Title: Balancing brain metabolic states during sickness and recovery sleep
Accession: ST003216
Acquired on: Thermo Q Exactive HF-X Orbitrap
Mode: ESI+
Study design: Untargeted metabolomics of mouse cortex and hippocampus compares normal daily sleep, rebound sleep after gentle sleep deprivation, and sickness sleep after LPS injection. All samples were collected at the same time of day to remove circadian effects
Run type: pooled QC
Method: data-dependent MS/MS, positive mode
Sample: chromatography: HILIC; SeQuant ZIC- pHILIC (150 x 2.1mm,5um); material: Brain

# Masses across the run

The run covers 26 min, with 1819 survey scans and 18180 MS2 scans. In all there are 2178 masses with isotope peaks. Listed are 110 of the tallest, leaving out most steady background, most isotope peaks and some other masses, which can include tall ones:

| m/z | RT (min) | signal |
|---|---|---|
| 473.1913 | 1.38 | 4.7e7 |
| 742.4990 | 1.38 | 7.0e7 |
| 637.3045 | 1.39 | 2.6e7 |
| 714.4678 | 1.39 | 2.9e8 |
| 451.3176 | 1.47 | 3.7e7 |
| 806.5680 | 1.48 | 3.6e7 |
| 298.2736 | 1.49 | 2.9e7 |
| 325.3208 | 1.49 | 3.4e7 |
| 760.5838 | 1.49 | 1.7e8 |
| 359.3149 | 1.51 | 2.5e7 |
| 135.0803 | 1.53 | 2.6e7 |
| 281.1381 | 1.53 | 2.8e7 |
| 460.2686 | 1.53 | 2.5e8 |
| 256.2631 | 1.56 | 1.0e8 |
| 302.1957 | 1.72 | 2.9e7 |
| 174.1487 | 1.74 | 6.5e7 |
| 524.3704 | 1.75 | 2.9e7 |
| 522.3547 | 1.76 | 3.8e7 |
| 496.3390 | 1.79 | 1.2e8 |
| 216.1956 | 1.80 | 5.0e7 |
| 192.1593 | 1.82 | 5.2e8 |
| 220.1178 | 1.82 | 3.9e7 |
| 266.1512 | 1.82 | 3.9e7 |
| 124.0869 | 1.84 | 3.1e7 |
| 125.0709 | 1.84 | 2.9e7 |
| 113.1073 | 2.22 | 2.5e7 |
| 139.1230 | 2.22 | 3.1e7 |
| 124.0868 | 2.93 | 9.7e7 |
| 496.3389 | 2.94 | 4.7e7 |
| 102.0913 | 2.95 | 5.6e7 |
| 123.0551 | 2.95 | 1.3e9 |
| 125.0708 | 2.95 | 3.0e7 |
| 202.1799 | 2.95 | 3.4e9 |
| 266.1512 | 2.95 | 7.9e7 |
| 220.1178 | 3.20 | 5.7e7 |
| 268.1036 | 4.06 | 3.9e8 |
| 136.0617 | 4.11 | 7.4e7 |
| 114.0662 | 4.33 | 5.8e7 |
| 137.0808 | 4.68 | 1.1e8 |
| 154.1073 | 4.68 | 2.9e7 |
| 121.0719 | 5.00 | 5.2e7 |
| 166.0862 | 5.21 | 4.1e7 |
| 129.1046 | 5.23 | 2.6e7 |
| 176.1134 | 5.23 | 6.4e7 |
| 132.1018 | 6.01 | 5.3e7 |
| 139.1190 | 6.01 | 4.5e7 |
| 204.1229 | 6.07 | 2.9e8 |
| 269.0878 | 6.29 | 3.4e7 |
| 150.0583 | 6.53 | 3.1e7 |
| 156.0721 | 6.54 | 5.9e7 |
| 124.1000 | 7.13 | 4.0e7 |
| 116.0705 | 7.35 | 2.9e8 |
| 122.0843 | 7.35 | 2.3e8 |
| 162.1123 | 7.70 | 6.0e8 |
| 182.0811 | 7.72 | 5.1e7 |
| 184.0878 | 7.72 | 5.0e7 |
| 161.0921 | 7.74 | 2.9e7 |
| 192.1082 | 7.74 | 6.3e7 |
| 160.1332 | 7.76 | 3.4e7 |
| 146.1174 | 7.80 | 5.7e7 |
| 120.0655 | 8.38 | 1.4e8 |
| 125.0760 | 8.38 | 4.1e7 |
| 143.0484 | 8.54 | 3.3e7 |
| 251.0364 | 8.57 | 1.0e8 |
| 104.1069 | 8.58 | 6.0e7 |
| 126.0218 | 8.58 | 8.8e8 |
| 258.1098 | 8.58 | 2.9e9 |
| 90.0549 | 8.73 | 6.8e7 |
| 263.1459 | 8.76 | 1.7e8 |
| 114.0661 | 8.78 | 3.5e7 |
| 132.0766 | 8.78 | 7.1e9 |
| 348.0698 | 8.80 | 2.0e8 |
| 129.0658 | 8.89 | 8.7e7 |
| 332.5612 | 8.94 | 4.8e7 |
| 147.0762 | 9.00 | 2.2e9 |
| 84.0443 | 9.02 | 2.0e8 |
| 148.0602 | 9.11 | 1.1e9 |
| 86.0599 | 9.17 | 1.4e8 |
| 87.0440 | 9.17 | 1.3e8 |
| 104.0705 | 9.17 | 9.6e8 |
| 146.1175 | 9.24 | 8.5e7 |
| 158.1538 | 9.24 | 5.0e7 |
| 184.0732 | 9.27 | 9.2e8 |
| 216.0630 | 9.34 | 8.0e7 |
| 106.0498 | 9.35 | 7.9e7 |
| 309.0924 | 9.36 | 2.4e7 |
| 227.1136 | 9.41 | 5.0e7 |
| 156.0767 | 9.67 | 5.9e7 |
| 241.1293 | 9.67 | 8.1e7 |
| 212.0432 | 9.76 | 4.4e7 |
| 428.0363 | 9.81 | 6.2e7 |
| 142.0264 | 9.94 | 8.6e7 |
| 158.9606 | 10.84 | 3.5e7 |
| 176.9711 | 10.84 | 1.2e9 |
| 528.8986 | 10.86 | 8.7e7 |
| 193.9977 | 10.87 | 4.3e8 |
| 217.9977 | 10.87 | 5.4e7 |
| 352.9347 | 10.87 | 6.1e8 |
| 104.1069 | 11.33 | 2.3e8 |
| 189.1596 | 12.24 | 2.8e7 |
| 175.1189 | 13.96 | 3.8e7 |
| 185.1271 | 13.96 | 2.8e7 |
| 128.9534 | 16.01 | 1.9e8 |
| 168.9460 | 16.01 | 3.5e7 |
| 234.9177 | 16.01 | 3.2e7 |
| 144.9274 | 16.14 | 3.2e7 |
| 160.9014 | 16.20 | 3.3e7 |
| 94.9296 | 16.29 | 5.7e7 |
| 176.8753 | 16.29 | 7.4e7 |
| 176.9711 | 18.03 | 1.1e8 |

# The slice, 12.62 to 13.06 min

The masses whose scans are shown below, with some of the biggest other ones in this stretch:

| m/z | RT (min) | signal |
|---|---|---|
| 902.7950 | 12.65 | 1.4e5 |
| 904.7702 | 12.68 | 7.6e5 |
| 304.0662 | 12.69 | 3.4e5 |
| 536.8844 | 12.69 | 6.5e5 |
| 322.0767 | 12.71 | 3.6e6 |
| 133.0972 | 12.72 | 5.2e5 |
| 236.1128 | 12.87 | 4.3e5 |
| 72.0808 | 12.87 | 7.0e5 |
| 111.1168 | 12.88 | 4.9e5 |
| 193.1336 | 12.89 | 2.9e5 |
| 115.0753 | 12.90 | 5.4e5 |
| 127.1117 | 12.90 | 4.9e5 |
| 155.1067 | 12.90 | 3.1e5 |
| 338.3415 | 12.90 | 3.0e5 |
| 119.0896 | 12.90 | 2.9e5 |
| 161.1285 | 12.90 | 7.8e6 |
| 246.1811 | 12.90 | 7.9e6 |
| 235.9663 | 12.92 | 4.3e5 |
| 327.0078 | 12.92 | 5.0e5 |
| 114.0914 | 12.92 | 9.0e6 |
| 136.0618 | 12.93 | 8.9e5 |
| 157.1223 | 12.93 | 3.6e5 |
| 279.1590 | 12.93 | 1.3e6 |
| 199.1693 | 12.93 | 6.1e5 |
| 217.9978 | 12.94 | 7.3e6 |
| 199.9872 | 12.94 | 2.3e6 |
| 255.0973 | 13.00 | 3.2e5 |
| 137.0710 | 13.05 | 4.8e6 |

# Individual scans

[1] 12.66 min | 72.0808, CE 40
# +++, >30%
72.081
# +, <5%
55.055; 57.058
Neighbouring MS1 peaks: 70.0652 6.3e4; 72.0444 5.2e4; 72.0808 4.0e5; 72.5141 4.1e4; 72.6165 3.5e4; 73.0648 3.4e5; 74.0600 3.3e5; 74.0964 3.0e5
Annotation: C4H10N+; most likely C4H9N as [M+H]+. No structure assigned. Estimated probability 0.92.
Annotated peaks:
  72.081 = precursor
  55.055 = C4H7+
Candidates, with the chance of each:
  Pyrrolidine, C1CCNC1 as [M+H]+, p=0.25
  1-amino-2-methylpropan-2-ol, CC(C)(O)CN as [M+H-H2O]+, p=0.05
  none of these, p=0.70

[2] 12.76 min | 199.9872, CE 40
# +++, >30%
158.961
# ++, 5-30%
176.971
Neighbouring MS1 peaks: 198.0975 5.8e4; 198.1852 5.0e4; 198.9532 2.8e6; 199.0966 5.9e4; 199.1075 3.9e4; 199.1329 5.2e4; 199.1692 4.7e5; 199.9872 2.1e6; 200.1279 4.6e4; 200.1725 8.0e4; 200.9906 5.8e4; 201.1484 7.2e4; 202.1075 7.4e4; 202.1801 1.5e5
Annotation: Tentative composition C3H8NO5P2+. Estimated probability 0.62.
Annotated peaks:
  158.961 = CH5O5P2+

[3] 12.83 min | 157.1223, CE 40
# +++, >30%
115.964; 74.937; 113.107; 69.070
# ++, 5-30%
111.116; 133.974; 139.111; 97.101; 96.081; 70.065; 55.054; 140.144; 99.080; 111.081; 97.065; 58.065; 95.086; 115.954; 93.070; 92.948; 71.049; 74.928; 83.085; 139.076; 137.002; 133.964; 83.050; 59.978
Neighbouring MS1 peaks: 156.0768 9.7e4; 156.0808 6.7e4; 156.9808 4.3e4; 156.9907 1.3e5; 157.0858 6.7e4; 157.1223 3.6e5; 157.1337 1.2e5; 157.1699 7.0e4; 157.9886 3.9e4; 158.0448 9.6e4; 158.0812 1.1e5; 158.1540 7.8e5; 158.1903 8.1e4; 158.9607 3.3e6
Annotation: Small ions: 139.111 C9H15O+, 113.107 C6H13N2+, 111.116 C8H15+, 111.081 C7H11O+, 99.080 C6H11O+, 97.101 C7H13+, 97.065 C6H9O+, 96.081 C6H10N+, 95.086 C7H11+, 83.085 C6H11+, 83.050 C5H7O+, 71.049 C4H7O+, 69.070 C5H9+, 55.054 C4H7+. The spectrum may be mixed.

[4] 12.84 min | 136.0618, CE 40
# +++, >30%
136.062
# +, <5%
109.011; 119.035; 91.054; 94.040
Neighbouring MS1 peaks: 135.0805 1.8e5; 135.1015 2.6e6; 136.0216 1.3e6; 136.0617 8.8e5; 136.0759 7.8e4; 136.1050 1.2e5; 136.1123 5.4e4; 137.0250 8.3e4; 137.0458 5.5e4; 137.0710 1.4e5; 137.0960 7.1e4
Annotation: The ion is C5H6N5+. The spectrum may be mixed.

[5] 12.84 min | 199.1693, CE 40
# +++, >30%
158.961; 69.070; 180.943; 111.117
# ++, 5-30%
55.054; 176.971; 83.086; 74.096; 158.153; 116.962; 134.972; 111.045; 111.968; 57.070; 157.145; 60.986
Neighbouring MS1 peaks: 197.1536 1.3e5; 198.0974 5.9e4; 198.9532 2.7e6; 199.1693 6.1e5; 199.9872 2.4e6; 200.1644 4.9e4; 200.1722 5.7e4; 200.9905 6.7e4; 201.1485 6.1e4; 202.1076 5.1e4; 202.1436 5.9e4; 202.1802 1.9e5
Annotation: The ion is C12H23O2+. The spectrum may be mixed.

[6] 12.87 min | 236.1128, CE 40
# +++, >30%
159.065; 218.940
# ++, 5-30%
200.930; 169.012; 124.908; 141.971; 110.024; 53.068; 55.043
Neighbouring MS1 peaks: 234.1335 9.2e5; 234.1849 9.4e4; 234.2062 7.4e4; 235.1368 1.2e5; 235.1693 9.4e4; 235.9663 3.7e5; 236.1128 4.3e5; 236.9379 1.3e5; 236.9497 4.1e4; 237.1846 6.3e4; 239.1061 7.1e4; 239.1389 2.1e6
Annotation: [M+NH4]+ of C9H14O6; probably triacetin, CC(=O)OCC(COC(C)=O)OC(C)=O or a near isomer.

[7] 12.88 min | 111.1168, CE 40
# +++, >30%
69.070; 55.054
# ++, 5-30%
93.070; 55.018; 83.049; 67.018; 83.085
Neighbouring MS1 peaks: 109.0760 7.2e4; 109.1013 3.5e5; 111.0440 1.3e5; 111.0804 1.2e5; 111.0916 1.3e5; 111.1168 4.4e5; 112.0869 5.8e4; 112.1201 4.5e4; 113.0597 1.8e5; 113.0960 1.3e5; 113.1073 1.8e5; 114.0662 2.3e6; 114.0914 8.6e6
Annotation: The ion is C8H15+. Estimated probability 1.00.
Annotated peaks:
  83.085 = C6H11+
  69.070 = C5H9+
  55.054 = C4H7+

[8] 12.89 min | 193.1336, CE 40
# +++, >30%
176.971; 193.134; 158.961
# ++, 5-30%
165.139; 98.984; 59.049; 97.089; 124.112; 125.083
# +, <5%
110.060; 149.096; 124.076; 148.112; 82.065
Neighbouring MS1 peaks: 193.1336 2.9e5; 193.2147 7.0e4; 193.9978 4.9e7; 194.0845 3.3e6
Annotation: Neutral losses: CO to 165.139. Small ions: 165.139 C10H17N2+, 124.112 C8H14N+, 59.049 C3H7O+.

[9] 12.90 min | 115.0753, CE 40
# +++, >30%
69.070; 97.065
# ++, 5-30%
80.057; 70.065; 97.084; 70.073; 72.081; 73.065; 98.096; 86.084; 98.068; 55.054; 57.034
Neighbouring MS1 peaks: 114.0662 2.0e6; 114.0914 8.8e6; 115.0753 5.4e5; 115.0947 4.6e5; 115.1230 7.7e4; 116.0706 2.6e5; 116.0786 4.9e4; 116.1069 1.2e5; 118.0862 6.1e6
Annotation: Neutral losses: H2O to 97.065, CH2O2 to 69.070. Small ions: 97.065 C6H9O+, 73.065 C4H9O+, 70.065 C4H8N+, 69.070 C5H9+, 57.034 C3H5O+, 55.054 C4H7+. Often a marker: 70.065 (proline immonium); isomers are possible. The spectrum may be mixed.

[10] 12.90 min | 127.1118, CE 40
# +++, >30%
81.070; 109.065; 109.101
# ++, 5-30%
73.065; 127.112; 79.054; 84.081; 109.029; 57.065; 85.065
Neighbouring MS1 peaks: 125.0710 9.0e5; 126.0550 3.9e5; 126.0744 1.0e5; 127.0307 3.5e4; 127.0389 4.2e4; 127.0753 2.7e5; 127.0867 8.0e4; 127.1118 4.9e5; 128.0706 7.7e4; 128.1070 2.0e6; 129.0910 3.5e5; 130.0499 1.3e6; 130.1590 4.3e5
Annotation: Neutral losses: H2O to 109.101, C2H6O to 81.070. Small ions: 109.101 C8H13+, 85.065 C5H9O+, 84.081 C5H10N+, 81.070 C6H9+, 73.065 C4H9O+.

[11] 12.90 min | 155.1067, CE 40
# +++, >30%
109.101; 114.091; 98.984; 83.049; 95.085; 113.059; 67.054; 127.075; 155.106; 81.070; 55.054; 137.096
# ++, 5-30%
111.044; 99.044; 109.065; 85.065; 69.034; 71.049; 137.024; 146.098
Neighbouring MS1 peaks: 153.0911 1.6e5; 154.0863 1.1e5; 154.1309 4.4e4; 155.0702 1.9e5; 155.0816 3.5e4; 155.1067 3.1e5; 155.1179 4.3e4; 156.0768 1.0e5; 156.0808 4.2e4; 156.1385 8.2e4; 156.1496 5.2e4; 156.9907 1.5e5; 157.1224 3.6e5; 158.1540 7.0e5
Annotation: C9H15O2+; most likely C9H14O2 as [M+H]+. No structure assigned. Estimated probability 0.89.
Annotated peaks:
  155.106 = precursor
  137.096 = C9H13O+
  127.075 = C7H11O2+
  113.059 = C6H9O2+
  111.044 = C6H7O2+
  109.101 = C8H13+
  109.065 = C7H9O+
  99.044 = C5H7O2+
  95.085 = C7H11+
  85.065 = C5H9O+
  83.049 = C5H7O+
  81.070 = C6H9+
  71.049 = C4H7O+
  69.034 = C4H5O+
  67.054 = C5H7+
  55.054 = C4H7+

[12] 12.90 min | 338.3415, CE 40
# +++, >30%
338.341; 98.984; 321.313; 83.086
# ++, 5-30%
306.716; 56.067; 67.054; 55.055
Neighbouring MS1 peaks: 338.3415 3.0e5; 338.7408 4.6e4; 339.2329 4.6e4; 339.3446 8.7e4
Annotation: Tentative composition C22H44NO+.

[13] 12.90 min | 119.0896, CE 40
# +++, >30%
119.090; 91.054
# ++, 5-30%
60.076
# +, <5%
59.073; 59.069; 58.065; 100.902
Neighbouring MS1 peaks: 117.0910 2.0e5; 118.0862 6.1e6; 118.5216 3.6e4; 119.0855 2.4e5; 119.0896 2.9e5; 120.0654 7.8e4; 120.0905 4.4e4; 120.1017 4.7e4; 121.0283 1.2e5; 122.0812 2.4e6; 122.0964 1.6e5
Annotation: Unknown.

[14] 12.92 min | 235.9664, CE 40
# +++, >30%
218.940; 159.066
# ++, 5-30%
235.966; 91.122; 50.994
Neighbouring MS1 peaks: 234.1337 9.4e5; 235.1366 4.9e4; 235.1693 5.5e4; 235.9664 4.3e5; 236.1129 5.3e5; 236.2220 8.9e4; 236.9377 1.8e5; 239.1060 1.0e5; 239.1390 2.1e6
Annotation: Tentative composition C5H7BrN3O3+. The spectrum may be mixed.

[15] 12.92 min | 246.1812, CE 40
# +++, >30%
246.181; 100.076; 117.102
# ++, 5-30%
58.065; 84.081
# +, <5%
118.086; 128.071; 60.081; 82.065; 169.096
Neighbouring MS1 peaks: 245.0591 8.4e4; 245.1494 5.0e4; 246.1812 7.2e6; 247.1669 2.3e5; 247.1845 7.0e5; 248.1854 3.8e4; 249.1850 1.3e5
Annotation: C11H24N3O3+; most likely C11H24N3O3 as [M]+. No structure assigned. Estimated probability 0.70. Class: Carboxylic acids and derivatives.
Annotated peaks:
  246.181 = precursor
  128.071 = C6H10NO2+
  118.086 = C5H12NO2+
  117.102 = C5H13N2O+
  100.076 = C5H10NO+
  84.081 = C5H10N+
  82.065 = C5H8N+
  60.081 = C3H10N+
  58.065 = C3H8N+
Candidates for C11H24N3O3 [M]+, with the chance of each:
  C[N+](C)(C)CC(=O)NCCCCC(N)C(=O)O, p=0.22
  C[N+](C)(C)CC(=O)NC(CCCCN)C(=O)O (in silico), p=0.12
  none of these, p=0.66

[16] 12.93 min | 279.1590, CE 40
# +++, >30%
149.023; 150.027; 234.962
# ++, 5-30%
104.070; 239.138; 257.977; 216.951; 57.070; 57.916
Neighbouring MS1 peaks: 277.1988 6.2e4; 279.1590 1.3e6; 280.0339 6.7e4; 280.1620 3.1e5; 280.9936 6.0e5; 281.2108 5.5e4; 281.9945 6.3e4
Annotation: Tentatively Dibutyl phthalate, CCCCOC(=O)c1ccccc1C(=O)OCCCC or a related isomer (C16H22O4, [M+H]+). Some main peaks are unassigned, so the spectrum may be mixed.

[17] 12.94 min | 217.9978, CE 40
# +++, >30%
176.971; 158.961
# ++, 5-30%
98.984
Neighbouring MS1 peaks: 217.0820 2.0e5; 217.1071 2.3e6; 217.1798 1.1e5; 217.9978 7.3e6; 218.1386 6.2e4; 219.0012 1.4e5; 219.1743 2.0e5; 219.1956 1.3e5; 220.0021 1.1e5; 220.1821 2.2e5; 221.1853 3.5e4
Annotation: Tentative composition C3H10NO6P2+. Estimated probability 0.68.
Annotated peaks:
  176.971 = CH7O6P2+
  158.961 = CH5O5P2+

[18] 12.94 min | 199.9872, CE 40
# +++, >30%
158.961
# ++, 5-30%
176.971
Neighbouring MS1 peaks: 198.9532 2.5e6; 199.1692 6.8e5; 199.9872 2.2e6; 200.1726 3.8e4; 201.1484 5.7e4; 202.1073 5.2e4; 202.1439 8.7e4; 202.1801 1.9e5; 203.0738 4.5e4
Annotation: Tentative composition C3H8NO5P2+. This scan alone may not settle the call. Estimated probability 0.87.
Annotated peaks:
  158.961 = CH5O5P2+

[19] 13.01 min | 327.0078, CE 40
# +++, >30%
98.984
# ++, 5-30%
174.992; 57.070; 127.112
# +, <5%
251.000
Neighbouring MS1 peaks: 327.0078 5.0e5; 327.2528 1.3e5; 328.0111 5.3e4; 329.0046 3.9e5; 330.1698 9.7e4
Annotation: Tentative composition C9H19Cl3O4P+. Estimated probability 0.88.
Annotated peaks:
  127.112 = C8H15O+
  57.070 = C4H9+

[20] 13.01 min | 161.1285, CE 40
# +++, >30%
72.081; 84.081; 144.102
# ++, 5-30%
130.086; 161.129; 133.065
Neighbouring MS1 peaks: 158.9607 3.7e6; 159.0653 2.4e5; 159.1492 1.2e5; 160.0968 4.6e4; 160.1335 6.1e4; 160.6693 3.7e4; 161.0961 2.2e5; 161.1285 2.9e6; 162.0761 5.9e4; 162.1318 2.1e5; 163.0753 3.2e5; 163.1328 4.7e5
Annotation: The ion is C7H17N2O2+. Estimated probability 1.00.
Annotated peaks:
  161.129 = precursor
  144.102 = C7H14NO2+
  130.086 = C6H12NO2+
  84.081 = C5H10N+
  72.081 = C4H10N+

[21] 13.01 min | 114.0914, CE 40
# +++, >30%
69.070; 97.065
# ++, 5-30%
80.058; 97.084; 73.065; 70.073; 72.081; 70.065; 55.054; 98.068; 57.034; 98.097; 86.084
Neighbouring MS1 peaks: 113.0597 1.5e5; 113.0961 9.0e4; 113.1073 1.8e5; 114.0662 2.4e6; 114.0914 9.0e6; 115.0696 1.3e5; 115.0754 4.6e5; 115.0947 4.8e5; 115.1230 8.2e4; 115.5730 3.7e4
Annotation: C6H12NO+; most likely C6H11NO as [M+H]+. No structure assigned. Estimated probability 0.86.
Annotated peaks:
  97.065 = C6H9O+
  73.065 = C4H9O+
  72.081 = C4H10N+
  70.065 = C4H8N+
  69.070 = C5H9+
  57.034 = C3H5O+
  55.054 = C4H7+

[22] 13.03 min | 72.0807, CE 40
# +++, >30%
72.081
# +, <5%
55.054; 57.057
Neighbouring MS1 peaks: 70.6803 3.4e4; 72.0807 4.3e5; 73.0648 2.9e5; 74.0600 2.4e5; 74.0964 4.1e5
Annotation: The ion is C4H10N+. May be an in-source fragment. Estimated probability 1.00.
Annotated peaks:
  72.081 = precursor
  55.054 = C4H7+

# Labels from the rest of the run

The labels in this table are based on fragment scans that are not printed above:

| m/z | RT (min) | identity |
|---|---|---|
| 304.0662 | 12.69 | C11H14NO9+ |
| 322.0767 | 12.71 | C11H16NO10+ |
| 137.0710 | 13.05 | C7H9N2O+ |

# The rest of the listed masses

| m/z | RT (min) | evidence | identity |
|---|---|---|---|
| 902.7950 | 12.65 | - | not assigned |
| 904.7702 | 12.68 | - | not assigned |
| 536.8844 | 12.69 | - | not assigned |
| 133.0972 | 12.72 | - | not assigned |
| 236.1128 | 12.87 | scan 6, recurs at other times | likely triacetin or an isomer, C9H14O6 [M+NH4]+ (perhaps background, or a peak's tail) |
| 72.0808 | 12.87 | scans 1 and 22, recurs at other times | probably C4H9N [M+H]+ (perhaps background, or a peak's tail) |
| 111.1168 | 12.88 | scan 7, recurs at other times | C8H15+ (perhaps background, or a peak's tail) |
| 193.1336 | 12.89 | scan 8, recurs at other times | not assigned (perhaps background, or a peak's tail) |
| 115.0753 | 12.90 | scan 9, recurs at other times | not assigned (perhaps background, or a peak's tail) |
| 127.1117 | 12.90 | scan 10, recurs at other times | not assigned (perhaps background, or a peak's tail) |
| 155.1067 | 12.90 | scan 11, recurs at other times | probably C9H14O2 [M+H]+ (perhaps background, or a peak's tail) |
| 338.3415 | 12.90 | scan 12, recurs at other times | tentatively C22H44NO+ (perhaps background, or a peak's tail) |
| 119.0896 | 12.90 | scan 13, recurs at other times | not assigned (perhaps background, or a peak's tail) |
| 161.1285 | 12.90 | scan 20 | C7H17N2O2+ |
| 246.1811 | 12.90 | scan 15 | probably C11H24N3O3 [M]+ |
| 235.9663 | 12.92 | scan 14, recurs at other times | tentatively C5H7BrN3O3+ (the spectrum may be mixed) (perhaps background, or a peak's tail) |
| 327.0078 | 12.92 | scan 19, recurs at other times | tentatively C9H19Cl3O4P+ (perhaps background, or a peak's tail) |
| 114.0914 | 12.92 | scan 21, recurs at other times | probably C6H11NO [M+H]+ (perhaps background, or a peak's tail) |
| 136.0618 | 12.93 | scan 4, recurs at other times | probably C5H6N5+ (the spectrum may be mixed) (perhaps background, or a peak's tail) |
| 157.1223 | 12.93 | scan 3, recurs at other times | not assigned (perhaps background, or a peak's tail) |
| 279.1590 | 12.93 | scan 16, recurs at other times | tentatively Dibutyl phthalate or an isomer, C16H22O4 [M+H]+ (the spectrum may be mixed), usually a lab contaminant (perhaps background, or a peak's tail) |
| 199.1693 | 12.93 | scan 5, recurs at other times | probably C12H23O2+ (the spectrum may be mixed) (perhaps background, or a peak's tail) |
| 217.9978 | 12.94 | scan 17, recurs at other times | tentatively C3H10NO6P2+ (perhaps background, or a peak's tail) |
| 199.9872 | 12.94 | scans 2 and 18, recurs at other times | tentatively C3H8NO5P2+ (perhaps background, or a peak's tail) |
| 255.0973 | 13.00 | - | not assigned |